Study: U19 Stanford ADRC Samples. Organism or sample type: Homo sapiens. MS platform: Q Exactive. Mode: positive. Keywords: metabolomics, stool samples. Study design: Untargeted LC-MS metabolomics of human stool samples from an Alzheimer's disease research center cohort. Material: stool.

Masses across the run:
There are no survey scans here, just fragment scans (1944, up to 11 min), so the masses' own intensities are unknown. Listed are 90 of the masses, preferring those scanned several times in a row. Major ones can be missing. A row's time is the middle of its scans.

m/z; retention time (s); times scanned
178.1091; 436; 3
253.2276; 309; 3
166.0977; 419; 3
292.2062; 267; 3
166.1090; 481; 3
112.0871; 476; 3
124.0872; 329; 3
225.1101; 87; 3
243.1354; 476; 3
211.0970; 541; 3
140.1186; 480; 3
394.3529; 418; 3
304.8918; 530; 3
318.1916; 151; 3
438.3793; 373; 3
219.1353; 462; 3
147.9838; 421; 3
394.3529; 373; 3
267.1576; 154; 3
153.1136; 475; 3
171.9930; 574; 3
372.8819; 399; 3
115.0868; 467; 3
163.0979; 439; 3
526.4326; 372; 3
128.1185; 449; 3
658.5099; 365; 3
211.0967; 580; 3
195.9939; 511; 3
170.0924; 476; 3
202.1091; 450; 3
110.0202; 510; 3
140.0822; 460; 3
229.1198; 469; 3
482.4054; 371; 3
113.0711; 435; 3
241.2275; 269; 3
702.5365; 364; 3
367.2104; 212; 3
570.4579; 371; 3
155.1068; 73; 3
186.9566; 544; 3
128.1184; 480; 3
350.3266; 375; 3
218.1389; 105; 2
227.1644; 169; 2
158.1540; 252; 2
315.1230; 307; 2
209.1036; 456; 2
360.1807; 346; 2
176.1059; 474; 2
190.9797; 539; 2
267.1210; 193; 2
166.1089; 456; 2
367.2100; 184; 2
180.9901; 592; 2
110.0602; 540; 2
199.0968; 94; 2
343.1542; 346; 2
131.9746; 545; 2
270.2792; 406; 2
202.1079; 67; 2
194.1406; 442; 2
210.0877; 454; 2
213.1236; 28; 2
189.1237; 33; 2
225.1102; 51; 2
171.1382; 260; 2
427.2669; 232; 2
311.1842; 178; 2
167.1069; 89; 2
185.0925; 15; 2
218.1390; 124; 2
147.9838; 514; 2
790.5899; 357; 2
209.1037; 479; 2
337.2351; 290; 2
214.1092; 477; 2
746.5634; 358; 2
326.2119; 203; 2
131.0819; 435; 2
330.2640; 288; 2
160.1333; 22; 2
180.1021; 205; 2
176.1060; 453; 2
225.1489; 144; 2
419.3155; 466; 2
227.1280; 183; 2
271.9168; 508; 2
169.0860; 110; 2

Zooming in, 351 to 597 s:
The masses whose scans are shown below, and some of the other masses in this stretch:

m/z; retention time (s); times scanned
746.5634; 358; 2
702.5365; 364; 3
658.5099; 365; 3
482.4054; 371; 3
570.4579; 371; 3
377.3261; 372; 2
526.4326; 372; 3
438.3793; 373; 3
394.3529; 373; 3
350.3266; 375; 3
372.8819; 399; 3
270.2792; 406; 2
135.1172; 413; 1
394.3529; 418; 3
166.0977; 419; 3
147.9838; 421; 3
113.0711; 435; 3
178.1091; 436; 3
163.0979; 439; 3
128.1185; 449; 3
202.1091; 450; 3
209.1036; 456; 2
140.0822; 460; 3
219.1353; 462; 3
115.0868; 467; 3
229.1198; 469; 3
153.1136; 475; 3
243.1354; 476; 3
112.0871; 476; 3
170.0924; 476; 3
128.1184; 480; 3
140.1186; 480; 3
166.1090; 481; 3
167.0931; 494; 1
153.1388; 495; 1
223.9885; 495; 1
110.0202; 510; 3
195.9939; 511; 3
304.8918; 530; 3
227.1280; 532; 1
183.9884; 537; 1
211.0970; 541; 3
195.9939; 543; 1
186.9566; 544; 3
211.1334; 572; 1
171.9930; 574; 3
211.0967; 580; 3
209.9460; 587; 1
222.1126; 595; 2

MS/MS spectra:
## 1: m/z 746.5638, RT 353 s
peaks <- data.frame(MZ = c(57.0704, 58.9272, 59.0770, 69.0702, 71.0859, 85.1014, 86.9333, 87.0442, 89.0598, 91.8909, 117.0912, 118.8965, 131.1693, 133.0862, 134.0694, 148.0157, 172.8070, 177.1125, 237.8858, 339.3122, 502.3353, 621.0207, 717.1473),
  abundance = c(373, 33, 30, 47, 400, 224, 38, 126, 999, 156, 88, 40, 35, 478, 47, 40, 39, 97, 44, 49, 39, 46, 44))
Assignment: C37H80NO13+; most likely C37H76O13 as [M+NH4]+. No structure assigned. Likely class: Organooxygen compounds.
Assigned peaks:
- 177.1125 C8H17O4+
- 133.0862 C6H13O3+
- 117.0912 C6H13O2+
- 89.0598 C4H9O2+
- 87.0442 C4H7O2+
- 85.1014 C6H13+
- 71.0859 C5H11+
- 69.0702 C5H9+
- 57.0704 C4H9+

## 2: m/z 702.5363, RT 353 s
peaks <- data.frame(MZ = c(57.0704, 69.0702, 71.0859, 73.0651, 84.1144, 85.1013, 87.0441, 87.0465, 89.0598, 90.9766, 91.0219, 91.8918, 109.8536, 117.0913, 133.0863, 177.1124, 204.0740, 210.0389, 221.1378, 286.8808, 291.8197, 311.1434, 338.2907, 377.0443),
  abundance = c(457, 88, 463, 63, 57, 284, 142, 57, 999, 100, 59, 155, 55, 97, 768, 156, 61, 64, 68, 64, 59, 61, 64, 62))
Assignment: C35H76NO12+; most likely C35H72O12 as [M+NH4]+. No structure assigned.
Assigned peaks:
- 221.1378 C10H21O5+
- 177.1124 C8H17O4+
- 133.0863 C6H13O3+
- 117.0913 C6H13O2+
- 89.0598 C4H9O2+
- 87.0441 C4H7O2+
- 85.1013 C6H13+
- 73.0651 C4H9O+
- 71.0859 C5H11+
- 69.0702 C5H9+
- 57.0704 C4H9+

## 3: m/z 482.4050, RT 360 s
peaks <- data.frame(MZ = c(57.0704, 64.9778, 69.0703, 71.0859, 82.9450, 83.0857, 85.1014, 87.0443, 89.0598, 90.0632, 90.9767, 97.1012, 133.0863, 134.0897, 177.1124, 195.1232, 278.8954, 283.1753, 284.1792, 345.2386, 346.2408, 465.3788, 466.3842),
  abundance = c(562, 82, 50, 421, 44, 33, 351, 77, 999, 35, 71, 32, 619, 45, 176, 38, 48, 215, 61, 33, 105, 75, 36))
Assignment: C25H56NO7+; most likely C25H52O7 as [M+NH4]+. No structure assigned. Likely class: Organooxygen compounds.
Assigned peaks:
- 465.3788 C25H53O7+ loss of NH3
- 283.1753 C12H27O7+
- 87.0443 C4H7O2+
- 85.1014 C6H13+
- 71.0859 C5H11+
- 69.0703 C5H9+
- 57.0704 C4H9+

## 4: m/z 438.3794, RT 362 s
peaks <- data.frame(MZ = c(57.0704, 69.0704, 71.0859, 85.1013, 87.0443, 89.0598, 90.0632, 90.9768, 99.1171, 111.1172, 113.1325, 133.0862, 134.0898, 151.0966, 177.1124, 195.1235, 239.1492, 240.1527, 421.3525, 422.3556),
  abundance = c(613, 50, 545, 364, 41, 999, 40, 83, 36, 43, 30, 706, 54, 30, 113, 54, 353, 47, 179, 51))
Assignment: C23H52NO6+; most likely C23H48O6 as [M+NH4]+. No structure assigned. Likely class: Organooxygen compounds.
Assigned peaks:
- 421.3525 C23H49O6+ loss of NH3
- 239.1492 C10H23O6+
- 195.1235 C8H19O5+
- 111.1172 C8H15+
- 87.0443 C4H7O2+
- 85.1013 C6H13+
- 71.0859 C5H11+
- 69.0704 C5H9+
- 57.0704 C4H9+

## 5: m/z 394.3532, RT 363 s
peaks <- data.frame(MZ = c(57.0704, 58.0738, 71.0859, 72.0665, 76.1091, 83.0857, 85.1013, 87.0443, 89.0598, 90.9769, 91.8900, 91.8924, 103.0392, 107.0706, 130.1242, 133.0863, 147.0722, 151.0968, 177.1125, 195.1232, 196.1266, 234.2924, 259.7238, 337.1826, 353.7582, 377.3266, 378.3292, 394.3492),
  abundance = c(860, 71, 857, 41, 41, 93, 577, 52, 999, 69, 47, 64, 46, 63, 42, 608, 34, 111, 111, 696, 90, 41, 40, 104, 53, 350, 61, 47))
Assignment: C21H48NO5+; most likely C21H44O5 as [M+NH4]+. No structure assigned. Likely class: Organooxygen compounds.
Assigned peaks:
- 394.3492 precursor
- 377.3266 C21H45O5+ loss of NH3
- 195.1232 C8H19O5+
- 151.0968 C6H15O4+
- 107.0706 C4H11O3+
- 103.0392 C4H7O3+
- 87.0443 C4H7O2+
- 85.1013 C6H13+
- 83.0857 C6H11+
- 71.0859 C5H11+
- 57.0704 C4H9+

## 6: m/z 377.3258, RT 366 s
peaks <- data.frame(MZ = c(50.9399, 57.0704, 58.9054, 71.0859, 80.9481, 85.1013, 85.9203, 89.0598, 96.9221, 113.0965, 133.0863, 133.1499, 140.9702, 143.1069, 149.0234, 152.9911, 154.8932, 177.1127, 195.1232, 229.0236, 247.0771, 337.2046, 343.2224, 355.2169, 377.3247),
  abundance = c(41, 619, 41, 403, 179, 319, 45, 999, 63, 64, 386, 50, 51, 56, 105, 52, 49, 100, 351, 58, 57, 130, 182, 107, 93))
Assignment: Comes out with scan 5, and the two masses fit one molecule, C21H44O5, as [M+NH4]+ there and [M+H]+ here. The ion is then C21H45O5+.
Possible structures for C21H44O5 [M+H]+ (probability):
- 2-[2-[2-(2-tridecoxyethoxy)ethoxy]ethoxy]ethanol, CCCCCCCCCCCCCOCCOCCOCCOCCO (0.50)
- 2-[2-[2-[2-(11-methyldodecoxy)ethoxy]ethoxy]ethoxy]ethanol, CC(C)CCCCCCCCCCOCCOCCOCCOCCO (0.03)
- something else (0.47)
Assigned peaks:
- 377.3247 precursor
- 195.1232 C8H19O5+
- 143.1069 C8H15O2+
- 113.0965 C7H13O+
- 85.1013 C6H13+
- 71.0859 C5H11+
- 57.0704 C4H9+

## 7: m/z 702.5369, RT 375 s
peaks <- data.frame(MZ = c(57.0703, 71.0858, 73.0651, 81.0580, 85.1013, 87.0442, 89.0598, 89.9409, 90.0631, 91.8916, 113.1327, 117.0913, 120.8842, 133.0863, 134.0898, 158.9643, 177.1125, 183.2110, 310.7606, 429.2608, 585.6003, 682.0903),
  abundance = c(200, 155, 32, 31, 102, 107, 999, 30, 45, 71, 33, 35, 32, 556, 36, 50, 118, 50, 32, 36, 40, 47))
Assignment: C35H76NO12+; most likely C35H72O12 as [M+NH4]+. No structure assigned. Likely class: Organooxygen compounds.
Assigned peaks:
- 183.2110 C13H27+
- 177.1125 C8H17O4+
- 133.0863 C6H13O3+
- 89.0598 C4H9O2+
- 87.0442 C4H7O2+
- 85.1013 C6H13+
- 71.0858 C5H11+
- 57.0703 C4H9+

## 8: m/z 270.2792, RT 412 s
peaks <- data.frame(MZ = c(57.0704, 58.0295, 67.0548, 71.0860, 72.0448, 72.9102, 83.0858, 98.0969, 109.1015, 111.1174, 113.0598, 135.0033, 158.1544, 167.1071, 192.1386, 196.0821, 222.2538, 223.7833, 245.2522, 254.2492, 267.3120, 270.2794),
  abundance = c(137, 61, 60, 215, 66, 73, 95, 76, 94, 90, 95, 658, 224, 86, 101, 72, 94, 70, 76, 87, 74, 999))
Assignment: Tentative composition C17H36NO+.

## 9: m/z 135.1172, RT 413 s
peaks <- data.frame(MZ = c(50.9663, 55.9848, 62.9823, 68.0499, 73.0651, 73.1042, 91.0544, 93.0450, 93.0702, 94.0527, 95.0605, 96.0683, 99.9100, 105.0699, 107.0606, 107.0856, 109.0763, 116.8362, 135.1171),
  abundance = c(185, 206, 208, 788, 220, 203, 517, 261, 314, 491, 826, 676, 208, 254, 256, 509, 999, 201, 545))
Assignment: Tentative composition C10H15+. Possibly formed in the source.

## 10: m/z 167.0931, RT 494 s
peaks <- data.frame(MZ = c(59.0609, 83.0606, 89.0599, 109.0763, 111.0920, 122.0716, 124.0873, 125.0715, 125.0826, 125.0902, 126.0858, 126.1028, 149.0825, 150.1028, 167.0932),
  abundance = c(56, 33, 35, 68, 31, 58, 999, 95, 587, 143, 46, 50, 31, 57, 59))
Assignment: C7H11N4O+; most likely C7H10N4O as [M+H]+. No structure assigned.
Possible structures for C7H10N4O [M+H]+ (probability):
- N-(2-amino-6-methylpyrimidin-4-yl)acetamide, CC(=O)Nc1cc(C)nc(N)n1 (0.06)
- CC(=O)Nc1nnc(C)c(C)n1 (in silico) (0.05)
- something else (0.89)
Assigned peaks:
- 167.0932 precursor
- 125.0826 C5H9N4+ loss of C2H2O
- 125.0715 C6H9N2O+ loss of CH2N2
- 124.0873 C6H10N3+ loss of HNCO
- 122.0716 C6H8N3+ loss of CH3NO
- 109.0763 C6H9N2+ loss of CH2N2O
- 59.0609 C2H7N2+

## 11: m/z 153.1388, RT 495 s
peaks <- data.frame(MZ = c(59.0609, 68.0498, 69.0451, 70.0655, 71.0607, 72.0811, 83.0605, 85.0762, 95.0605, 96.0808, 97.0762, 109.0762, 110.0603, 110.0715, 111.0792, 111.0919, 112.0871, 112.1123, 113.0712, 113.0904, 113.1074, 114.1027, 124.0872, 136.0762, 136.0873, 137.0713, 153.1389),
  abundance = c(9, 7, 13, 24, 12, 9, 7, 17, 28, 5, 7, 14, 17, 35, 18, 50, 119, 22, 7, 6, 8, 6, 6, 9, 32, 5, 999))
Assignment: Ion formula C9H17N2+; adduct and structure open.

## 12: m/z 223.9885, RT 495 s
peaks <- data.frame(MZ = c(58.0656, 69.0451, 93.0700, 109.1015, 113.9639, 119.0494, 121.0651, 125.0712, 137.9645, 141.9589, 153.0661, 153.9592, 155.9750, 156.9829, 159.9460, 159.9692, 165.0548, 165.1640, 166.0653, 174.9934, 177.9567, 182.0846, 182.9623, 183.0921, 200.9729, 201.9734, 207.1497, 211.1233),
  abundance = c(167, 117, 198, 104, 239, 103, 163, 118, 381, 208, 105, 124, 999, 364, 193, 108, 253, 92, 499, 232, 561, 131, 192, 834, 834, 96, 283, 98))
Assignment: Reads as inorganic or metal-containing ion.

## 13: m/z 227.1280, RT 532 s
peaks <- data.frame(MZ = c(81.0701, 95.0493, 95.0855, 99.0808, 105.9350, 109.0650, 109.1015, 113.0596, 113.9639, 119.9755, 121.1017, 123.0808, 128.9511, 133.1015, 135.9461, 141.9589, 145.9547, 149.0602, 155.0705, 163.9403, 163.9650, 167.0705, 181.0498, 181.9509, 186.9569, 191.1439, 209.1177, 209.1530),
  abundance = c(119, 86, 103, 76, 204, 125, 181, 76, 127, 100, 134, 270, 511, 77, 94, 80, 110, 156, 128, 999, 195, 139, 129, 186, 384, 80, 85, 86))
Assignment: C12H19O4+; most likely C12H18O4 as [M+H]+. No structure assigned. Much of the strong signal is not assigned to this ion.

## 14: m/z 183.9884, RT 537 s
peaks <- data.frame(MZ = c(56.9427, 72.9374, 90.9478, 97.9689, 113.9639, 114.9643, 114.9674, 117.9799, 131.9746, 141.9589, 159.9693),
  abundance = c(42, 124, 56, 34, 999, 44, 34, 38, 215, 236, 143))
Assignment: Reads as inorganic or metal-containing ion.

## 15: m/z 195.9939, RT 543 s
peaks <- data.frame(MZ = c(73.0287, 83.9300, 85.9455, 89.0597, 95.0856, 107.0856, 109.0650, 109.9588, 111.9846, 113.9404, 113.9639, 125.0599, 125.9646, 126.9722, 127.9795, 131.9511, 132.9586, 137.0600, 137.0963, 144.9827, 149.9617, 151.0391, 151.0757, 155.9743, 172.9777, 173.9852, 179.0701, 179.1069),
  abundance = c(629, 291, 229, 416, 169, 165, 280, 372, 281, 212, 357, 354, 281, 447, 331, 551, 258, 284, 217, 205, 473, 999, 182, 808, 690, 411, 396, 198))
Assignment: Reads as inorganic or metal-containing ion.

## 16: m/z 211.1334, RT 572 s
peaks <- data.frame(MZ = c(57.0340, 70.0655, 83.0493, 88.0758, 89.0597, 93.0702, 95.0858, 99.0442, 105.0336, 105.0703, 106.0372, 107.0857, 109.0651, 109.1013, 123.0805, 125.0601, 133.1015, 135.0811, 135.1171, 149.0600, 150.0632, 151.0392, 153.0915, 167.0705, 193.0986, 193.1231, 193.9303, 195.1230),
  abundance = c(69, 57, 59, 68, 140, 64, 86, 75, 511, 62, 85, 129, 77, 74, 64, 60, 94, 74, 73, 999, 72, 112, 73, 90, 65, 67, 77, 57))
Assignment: C12H19O3+; most likely C12H18O3 as [M+H]+. No structure assigned.
Assigned peaks:
- 193.1231 C12H17O2+ loss of H2O
- 167.0705 C9H11O3+ loss of C3H8
- 153.0915 C9H13O2+ loss of C3H6O
- 149.0600 C9H9O2+
- 135.1171 C10H15+ loss of C2H4O3
- 135.0811 C9H11O+ loss of C3H8O2
- 133.1015 C10H13+ loss of C2H6O3
- 125.0601 C7H9O2+ loss of C5H10O
- 123.0805 C8H11O+ loss of C4H8O2
- 109.1013 C8H13+
- 109.0651 C7H9O+
- 107.0857 C8H11+
- 105.0703 C8H9+
- 105.0336 C7H5O+
- 99.0442 C5H7O2+
- 95.0858 C7H11+
- 93.0702 C7H9+
- 83.0493 C5H7O+
- 57.0340 C3H5O+

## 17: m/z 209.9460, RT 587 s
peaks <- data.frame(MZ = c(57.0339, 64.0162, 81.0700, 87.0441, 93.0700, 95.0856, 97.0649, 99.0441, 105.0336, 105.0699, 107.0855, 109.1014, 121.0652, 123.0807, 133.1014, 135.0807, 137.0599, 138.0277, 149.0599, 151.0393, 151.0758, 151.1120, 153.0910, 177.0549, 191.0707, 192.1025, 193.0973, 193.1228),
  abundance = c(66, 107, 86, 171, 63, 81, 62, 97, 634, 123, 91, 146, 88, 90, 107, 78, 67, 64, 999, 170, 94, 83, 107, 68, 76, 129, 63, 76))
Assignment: No annotation.

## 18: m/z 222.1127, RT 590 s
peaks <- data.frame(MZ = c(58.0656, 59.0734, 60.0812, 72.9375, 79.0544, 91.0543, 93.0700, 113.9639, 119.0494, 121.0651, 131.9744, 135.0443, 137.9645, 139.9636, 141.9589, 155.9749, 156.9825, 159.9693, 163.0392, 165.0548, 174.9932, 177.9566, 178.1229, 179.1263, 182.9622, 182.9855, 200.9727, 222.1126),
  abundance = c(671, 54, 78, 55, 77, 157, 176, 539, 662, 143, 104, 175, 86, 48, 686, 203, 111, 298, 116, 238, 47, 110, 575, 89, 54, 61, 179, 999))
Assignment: Ion formula C12H16NO3+; adduct and structure open.
Assigned peaks:
- 222.1126 precursor
- 178.1229 C11H16NO+ loss of CO2
- 165.0548 C9H9O3+ loss of C3H7N
- 163.0392 C9H7O3+ loss of C3H9N
- 135.0443 C8H7O2+ loss of C4H9NO
- 121.0651 C8H9O+
- 119.0494 C8H7O+
- 93.0700 C7H9+
- 91.0543 C7H7+
- 79.0544 C6H7+
- 60.0812 C3H10N+
- 58.0656 C3H8N+

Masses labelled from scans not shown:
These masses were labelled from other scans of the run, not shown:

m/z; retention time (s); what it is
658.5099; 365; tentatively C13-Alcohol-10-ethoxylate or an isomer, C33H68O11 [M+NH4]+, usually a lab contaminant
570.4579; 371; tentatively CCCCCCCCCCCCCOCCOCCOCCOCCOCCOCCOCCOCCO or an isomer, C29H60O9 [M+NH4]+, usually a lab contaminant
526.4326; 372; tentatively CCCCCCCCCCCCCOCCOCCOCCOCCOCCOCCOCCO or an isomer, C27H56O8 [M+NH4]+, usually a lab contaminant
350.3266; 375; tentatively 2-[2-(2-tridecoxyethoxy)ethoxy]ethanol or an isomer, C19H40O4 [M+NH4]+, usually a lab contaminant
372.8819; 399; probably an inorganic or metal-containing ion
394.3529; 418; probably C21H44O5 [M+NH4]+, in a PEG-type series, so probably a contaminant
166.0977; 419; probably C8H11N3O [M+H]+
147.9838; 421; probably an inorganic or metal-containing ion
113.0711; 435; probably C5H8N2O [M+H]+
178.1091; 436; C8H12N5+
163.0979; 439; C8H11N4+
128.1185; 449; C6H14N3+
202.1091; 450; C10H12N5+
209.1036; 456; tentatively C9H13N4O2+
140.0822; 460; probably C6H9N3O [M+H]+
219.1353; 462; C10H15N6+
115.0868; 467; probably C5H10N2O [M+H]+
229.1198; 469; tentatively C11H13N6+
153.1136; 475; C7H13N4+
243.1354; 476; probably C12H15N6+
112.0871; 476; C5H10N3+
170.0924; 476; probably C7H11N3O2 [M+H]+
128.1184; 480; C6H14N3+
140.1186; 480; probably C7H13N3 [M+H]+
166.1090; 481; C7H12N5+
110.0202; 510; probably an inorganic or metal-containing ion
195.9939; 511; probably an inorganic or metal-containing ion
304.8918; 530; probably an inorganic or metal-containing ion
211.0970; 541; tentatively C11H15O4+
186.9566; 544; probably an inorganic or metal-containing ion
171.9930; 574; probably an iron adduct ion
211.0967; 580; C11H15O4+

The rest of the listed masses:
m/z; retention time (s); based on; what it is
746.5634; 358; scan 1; probably C37H76O13 [M+NH4]+
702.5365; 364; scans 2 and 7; probably C35H72O12 [M+NH4]+
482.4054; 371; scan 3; probably C25H52O7 [M+NH4]+, in a PEG-type series, so probably a contaminant
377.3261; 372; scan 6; probably C21H44O5 [M+H]+
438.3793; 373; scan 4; probably C23H48O6 [M+NH4]+, in a PEG-type series, so probably a contaminant
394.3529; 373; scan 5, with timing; probably [M+NH4]+ of the molecule that gives 377.3261 (C21H44O5)
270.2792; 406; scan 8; tentatively C17H36NO+
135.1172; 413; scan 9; tentatively C10H15+
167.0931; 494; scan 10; probably C7H10N4O [M+H]+
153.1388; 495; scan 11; probably C9H17N2+
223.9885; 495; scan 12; probably an inorganic or metal-containing ion
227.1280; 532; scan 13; probably C12H18O4 [M+H]+ (the spectrum may be mixed)
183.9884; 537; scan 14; probably an inorganic or metal-containing ion
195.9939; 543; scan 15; probably an inorganic or metal-containing ion
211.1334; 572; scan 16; probably C12H18O3 [M+H]+
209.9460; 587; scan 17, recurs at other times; unknown (perhaps background, or a peak's tail)
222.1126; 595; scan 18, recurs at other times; C12H16NO3+ (perhaps background, or a peak's tail)

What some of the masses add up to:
- At 372 s, 2 masses probably come from one molecule, C21H44O5: 377.3261 [M+H]+ and 394.3529 [M+NH4]+.